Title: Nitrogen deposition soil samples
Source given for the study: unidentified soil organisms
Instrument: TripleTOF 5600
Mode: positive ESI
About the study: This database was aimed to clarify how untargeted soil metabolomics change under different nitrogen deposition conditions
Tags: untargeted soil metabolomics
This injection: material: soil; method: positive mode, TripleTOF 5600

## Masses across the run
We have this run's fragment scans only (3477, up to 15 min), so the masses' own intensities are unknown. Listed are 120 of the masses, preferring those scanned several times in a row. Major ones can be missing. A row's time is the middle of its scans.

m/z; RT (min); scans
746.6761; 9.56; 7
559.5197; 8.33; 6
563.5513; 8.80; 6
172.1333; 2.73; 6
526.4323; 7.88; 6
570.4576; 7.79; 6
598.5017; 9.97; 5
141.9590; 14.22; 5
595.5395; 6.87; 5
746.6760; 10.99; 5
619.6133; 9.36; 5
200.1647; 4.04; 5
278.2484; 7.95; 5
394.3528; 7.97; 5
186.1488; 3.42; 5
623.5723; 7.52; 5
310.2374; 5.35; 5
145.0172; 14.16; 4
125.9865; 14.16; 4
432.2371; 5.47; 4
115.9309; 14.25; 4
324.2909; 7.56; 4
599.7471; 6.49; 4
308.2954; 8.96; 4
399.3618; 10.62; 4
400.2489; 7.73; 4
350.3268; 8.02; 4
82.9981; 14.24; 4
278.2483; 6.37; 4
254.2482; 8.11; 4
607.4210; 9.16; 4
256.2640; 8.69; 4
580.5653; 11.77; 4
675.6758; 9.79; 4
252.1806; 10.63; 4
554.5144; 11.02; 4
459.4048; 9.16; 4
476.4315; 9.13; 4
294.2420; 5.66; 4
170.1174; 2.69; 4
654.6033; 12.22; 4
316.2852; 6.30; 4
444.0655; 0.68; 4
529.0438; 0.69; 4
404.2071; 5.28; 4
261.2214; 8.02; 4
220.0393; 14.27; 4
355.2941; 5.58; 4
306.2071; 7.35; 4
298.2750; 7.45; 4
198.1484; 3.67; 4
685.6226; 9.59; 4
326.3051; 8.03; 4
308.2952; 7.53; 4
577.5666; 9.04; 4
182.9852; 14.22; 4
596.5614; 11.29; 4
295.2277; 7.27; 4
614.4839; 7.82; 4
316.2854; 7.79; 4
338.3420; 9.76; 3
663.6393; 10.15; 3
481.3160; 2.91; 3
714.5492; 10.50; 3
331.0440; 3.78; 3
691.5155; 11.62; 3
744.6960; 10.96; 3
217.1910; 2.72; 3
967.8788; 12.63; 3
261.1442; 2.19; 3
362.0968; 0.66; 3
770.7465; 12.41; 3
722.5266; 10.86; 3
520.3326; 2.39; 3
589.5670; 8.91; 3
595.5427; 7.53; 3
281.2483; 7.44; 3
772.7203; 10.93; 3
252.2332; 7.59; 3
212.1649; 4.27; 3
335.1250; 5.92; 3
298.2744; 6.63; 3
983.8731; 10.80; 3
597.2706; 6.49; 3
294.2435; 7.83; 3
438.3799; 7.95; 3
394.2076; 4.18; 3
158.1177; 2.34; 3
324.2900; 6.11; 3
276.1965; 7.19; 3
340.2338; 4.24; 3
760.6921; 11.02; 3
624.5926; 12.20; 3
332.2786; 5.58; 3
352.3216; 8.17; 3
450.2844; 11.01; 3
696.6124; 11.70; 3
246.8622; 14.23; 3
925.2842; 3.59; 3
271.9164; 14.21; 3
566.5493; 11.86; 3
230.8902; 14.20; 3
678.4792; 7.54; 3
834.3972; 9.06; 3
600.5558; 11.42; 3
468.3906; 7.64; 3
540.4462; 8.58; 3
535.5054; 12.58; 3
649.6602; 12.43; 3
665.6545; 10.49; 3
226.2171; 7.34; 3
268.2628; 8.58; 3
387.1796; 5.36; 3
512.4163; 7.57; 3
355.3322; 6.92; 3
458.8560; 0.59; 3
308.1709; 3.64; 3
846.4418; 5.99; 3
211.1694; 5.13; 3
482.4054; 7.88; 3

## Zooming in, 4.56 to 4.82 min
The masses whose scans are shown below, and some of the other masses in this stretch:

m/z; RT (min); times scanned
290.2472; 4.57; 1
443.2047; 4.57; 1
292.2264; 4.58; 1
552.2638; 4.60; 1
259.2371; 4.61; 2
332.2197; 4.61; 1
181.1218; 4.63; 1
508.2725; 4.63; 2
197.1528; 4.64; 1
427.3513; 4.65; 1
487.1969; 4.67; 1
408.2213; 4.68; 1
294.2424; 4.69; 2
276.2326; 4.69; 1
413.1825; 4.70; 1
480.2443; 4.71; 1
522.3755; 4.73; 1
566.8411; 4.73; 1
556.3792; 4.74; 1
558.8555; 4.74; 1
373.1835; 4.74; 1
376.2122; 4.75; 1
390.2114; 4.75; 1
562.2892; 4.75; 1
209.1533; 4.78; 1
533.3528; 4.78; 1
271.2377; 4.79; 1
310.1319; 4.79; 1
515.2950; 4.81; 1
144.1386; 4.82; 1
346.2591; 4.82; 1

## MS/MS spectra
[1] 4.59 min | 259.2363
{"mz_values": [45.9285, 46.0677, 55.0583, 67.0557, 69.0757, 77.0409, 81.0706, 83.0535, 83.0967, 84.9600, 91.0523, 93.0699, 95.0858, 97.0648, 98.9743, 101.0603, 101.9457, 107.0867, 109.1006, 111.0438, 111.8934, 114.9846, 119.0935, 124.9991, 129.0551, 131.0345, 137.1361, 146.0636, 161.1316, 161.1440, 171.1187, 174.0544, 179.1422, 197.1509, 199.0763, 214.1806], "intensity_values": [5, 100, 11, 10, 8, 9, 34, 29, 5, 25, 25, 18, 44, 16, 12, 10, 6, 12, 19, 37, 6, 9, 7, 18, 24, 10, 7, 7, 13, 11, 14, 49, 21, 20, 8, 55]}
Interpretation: Not annotated.

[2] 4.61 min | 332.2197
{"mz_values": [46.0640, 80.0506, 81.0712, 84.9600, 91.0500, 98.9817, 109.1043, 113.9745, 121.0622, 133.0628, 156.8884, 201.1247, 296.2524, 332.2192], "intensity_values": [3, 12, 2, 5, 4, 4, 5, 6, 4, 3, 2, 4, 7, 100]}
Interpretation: Fragments with one fitting formula: 81.0712 C6H9+, 80.0506 C5H6N+, 46.0640 C2H8N+.

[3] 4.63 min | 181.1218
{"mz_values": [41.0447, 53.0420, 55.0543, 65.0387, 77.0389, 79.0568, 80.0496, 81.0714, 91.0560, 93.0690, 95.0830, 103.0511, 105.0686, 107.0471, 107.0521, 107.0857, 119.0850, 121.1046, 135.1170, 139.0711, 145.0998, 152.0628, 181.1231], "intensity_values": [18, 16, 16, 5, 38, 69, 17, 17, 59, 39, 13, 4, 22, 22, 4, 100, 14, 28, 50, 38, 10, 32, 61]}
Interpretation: Best ion formula, uncertain: C11H17O2+. This scan alone may not settle the call.

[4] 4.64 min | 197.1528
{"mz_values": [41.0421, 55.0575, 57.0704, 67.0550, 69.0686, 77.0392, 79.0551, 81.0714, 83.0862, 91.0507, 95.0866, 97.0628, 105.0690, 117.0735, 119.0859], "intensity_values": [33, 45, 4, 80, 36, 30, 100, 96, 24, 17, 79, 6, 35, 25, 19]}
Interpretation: The ion is C12H21O2+. Confidence 0.99.
Peak formulas, by exact mass: m/z 57.0704 C4H9+ | m/z 67.0550 C5H7+ | m/z 69.0686 C5H9+ | m/z 77.0392 C6H5+ | m/z 79.0551 C6H7+ | m/z 81.0714 C6H9+ | m/z 83.0862 C6H11+ | m/z 95.0866 C7H11+ | m/z 105.0690 C8H9+ | m/z 119.0859 C9H11+

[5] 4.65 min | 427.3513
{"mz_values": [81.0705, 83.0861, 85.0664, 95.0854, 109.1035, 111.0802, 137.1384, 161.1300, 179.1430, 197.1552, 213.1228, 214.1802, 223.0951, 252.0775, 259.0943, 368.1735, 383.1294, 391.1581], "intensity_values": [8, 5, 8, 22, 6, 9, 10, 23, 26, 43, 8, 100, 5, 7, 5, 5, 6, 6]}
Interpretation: Best ion formula, uncertain: C24H47N2O4+. Confidence 0.65.
Peak formulas, by exact mass: m/z 81.0705 C6H9+ | m/z 83.0861 C6H11+ | m/z 85.0664 C5H9O+ | m/z 95.0854 C7H11+ | m/z 111.0802 C7H11O+ | m/z 161.1300 C7H17N2O2+ | m/z 179.1430 C12H19O+ | m/z 197.1552 C12H21O2+ | m/z 213.1228 C10H17N2O3+ | m/z 214.1802 C12H24NO2+ | m/z 223.0951 C12H15O4+

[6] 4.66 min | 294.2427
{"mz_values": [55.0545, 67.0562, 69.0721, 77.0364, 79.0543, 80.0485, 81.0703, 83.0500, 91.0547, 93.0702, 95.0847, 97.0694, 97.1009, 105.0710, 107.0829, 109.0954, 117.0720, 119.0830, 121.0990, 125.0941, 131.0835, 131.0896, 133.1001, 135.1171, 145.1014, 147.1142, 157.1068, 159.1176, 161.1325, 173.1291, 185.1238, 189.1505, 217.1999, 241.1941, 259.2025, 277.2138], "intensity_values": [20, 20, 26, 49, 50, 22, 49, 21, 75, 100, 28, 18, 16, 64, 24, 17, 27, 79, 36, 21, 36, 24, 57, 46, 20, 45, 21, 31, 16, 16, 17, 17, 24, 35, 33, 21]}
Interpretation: The ion is C18H32NO2+. Confidence 0.97.
Peak formulas, by exact mass: m/z 55.0545 C4H7+ | m/z 79.0543 C6H7+ | m/z 80.0485 C5H6N+ | m/z 81.0703 C6H9+ | m/z 83.0500 C5H7O+ | m/z 91.0547 C7H7+ | m/z 93.0702 C7H9+ | m/z 95.0847 C7H11+ | m/z 97.1009 C7H13+ | m/z 105.0710 C8H9+ | m/z 133.1001 C10H13+ | m/z 135.1171 C10H15+ | m/z 145.1014 C11H13+ | m/z 159.1176 C12H15+ | m/z 161.1325 C12H17+ | m/z 241.1941 C18H25+ | m/z 277.2138 C18H29O2+

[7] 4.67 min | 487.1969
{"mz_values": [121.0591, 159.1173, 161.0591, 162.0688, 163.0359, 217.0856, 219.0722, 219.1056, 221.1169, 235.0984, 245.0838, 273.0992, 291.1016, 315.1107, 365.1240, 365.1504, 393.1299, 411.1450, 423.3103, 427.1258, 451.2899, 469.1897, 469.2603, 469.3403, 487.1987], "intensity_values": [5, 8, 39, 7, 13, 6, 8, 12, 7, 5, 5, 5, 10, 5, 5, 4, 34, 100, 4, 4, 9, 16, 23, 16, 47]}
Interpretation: Precursor loses H2O to 469.1897. Fragments with one fitting formula: 159.1173 C12H15+. Ranked ion formulas (unconfirmed): C27H27N4O5+ 0.10.

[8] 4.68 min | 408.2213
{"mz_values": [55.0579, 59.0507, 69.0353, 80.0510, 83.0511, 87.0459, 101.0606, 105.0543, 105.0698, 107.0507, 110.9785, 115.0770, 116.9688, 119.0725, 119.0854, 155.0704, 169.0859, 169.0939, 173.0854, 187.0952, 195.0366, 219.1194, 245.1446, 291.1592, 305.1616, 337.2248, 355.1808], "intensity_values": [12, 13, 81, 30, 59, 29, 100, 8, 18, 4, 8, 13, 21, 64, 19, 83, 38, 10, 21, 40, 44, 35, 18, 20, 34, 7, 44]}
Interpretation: The ion is C18H34NO9+. Confidence 0.99.
Peak formulas, by exact mass: m/z 59.0507 C3H7O+ | m/z 101.0606 C5H9O2+ | m/z 105.0543 C4H9O3+ | m/z 105.0698 C8H9+ | m/z 107.0507 C7H7O+ | m/z 115.0770 C6H11O2+ | m/z 119.0854 C9H11+ | m/z 155.0704 C8H11O3+ | m/z 169.0859 C9H13O3+ | m/z 187.0952 C9H15O4+ | m/z 291.1592 C17H23O4+ | m/z 305.1616 C14H25O7+ | m/z 337.2248 C16H33O7+

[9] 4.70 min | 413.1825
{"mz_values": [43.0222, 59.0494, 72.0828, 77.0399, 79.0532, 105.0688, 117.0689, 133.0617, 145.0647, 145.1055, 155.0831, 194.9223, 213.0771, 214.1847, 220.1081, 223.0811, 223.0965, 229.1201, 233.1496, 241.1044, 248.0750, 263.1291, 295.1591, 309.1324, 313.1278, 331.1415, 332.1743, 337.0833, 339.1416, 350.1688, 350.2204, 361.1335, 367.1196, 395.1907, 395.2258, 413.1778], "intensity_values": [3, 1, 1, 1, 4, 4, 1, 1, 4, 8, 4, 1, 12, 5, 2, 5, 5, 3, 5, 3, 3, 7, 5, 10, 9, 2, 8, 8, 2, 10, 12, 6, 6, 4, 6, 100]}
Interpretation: C18H30NaO9+; most likely C18H30O9 as [M+Na]+. No structure assigned. This ion alone may not settle the call. Confidence 0.87.
Peak formulas, by exact mass: m/z 59.0494 C3H7O+ | m/z 77.0399 C6H5+ | m/z 133.0617 C7H10NaO+ | m/z 145.0647 C10H9O+ | m/z 213.0771 C10H13O5+ | m/z 223.0811 C8H15O7+ | m/z 229.1201 C13H18NaO2+ | m/z 233.1496 C13H22NaO2+ | m/z 241.1044 C10H18NaO5+ | m/z 263.1291 C15H19O4+ | m/z 331.1415 C15H23O8+ | m/z 413.1778 precursor

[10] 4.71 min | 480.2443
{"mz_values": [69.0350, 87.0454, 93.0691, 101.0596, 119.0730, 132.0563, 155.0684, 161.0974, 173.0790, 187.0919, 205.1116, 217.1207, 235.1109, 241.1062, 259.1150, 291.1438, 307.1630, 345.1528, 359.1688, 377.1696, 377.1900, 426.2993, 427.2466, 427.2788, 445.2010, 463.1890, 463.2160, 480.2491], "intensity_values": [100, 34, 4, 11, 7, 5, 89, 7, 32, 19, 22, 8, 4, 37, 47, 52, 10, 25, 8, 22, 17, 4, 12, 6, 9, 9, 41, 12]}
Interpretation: The ion is C21H38NO11+. Confidence 0.99. Class: Carboxylic acids and derivatives.
Peak formulas, by exact mass: m/z 69.0350 C4H5O+ | m/z 87.0454 C4H7O2+ | m/z 93.0691 C7H9+ | m/z 101.0596 C5H9O2+ | m/z 161.0974 C11H13O+ | m/z 217.1207 C14H17O2+ | m/z 235.1109 C17H15O+ | m/z 241.1062 C12H17O5+ | m/z 291.1438 C13H23O7+ | m/z 345.1528 C16H25O8+ | m/z 359.1688 C17H27O8+ | m/z 463.2160 C21H35O11+ | m/z 480.2491 precursor

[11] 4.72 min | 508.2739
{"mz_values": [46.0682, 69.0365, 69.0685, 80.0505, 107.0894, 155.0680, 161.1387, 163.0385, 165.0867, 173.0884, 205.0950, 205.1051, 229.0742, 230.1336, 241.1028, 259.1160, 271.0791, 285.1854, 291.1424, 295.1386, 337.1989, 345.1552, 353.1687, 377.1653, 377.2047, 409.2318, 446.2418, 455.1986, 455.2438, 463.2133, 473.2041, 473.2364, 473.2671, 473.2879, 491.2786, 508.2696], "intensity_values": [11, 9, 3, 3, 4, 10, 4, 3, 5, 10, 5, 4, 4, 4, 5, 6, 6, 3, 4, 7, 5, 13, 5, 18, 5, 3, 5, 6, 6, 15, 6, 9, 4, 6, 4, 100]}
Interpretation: Precursor loses H2O + NH3 to 473.2364, C2H7N to 463.2133. Fragments with one fitting formula: 161.1387 C6H17N4O+, 80.0505 C5H6N+, 69.0685 C5H9+.

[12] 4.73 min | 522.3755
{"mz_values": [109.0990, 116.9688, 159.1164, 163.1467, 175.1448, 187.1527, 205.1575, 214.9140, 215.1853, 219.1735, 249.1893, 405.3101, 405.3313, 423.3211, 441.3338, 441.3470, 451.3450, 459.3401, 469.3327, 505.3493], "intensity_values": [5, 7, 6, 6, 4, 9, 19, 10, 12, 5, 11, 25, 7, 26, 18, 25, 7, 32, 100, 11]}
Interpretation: Precursor loses NH3 to 505.3493. Ranked ion formulas (unconfirmed): C29H52N3O3S+ 0.16.

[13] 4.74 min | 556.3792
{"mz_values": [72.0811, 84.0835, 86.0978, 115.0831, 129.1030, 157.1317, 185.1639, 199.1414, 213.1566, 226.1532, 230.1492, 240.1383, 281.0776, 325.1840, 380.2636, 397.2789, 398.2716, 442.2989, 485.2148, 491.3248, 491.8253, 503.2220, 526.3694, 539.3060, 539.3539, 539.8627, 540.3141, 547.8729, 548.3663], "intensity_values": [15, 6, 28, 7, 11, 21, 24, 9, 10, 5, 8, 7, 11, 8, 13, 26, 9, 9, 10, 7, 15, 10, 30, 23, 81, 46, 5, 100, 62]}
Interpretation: Precursor loses NH3 to 539.3539, CH2O to 526.3694. Fragments with one fitting formula: 86.0978 C5H12N+, 72.0811 C4H10N+.

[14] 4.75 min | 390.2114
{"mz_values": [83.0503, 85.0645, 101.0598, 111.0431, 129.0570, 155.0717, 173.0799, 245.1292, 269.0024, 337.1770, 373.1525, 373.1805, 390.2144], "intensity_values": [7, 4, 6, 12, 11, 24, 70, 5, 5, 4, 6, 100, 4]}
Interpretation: C18H32NO8+; most likely C18H28O8 as [M+NH4]+. No structure assigned. Confidence 0.98. Class: Carboxylic acids and derivatives.
Peak formulas, by exact mass: m/z 83.0503 C5H7O+ | m/z 85.0645 C5H9O+ | m/z 101.0598 C5H9O2+ | m/z 111.0431 C6H7O2+ | m/z 155.0717 C8H11O3+ | m/z 173.0799 C8H13O4+ | m/z 390.2144 precursor
Possible structures for C18H28O8 [M+NH4]+ (probability): O=C1CCCCC(=O)OCCOC(=O)CCCCC(=O)OCCCCO1 (in silico): 0.11 | other: 0.89

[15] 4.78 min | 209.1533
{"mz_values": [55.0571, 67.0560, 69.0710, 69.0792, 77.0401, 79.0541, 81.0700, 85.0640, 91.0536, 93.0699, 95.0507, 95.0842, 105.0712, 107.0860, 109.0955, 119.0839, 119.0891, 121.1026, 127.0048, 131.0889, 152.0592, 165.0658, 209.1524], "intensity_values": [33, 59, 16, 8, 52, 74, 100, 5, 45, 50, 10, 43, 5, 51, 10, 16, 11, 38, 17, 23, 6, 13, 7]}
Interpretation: The ion is C13H21O2+. Confidence 1.00.
Peak formulas, by exact mass: m/z 69.0710 C5H9+ | m/z 77.0401 C6H5+ | m/z 79.0541 C6H7+ | m/z 81.0700 C6H9+ | m/z 85.0640 C5H9O+ | m/z 91.0536 C7H7+ | m/z 93.0699 C7H9+ | m/z 95.0507 C6H7O+ | m/z 95.0842 C7H11+ | m/z 105.0712 C8H9+ | m/z 107.0860 C8H11+ | m/z 121.1026 C9H13+ | m/z 209.1524 precursor

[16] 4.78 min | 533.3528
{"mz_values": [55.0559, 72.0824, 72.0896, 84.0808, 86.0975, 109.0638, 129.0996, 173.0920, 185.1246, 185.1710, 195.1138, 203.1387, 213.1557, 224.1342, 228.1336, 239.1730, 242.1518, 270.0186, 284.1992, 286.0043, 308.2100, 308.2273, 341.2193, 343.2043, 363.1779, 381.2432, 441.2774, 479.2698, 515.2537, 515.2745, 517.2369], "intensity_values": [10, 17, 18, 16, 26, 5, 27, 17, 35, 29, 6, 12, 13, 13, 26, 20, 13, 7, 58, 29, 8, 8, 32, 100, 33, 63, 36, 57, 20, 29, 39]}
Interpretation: Fragments with one fitting formula: 86.0975 C5H12N+, 84.0808 C5H10N+, 72.0824 C4H10N+, 55.0559 C4H7+.

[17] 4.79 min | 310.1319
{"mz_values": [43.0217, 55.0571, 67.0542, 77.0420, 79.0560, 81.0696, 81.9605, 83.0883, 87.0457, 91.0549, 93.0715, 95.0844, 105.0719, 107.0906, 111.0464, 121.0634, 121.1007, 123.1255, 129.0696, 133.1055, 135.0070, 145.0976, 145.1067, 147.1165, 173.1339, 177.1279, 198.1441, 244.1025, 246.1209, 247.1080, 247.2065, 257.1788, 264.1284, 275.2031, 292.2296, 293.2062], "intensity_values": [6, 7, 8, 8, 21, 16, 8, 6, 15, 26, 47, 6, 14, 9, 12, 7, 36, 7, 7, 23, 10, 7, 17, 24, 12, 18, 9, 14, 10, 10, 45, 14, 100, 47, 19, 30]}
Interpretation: Precursor loses CH2O2 to 264.1284. Fragments with one fitting formula: 93.0715 C7H9+, 91.0549 C7H7+, 87.0457 C4H7O2+.

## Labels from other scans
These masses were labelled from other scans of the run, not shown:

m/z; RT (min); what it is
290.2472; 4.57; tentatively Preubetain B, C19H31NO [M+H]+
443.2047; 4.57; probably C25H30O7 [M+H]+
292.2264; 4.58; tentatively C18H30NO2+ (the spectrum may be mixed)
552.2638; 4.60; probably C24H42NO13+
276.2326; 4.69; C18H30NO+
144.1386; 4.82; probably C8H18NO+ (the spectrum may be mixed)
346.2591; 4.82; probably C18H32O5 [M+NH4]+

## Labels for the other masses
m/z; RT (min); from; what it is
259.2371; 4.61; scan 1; unassigned
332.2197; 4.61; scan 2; unassigned
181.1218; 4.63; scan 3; tentatively C11H17O2+
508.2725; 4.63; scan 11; unassigned
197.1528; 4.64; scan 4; C12H21O2+
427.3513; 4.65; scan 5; tentatively C24H47N2O4+
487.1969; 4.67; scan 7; unassigned
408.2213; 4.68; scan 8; C18H34NO9+
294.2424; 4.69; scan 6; C18H32NO2+
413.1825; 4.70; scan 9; probably C18H30O9 [M+Na]+
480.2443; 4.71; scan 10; C21H38NO11+
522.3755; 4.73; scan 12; unassigned
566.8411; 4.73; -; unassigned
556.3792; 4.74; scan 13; unassigned
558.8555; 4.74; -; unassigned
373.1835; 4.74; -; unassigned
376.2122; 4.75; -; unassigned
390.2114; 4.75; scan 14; probably C18H28O8 [M+NH4]+
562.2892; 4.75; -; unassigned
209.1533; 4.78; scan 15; C13H21O2+
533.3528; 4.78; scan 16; unassigned
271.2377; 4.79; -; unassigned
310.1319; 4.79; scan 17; unassigned
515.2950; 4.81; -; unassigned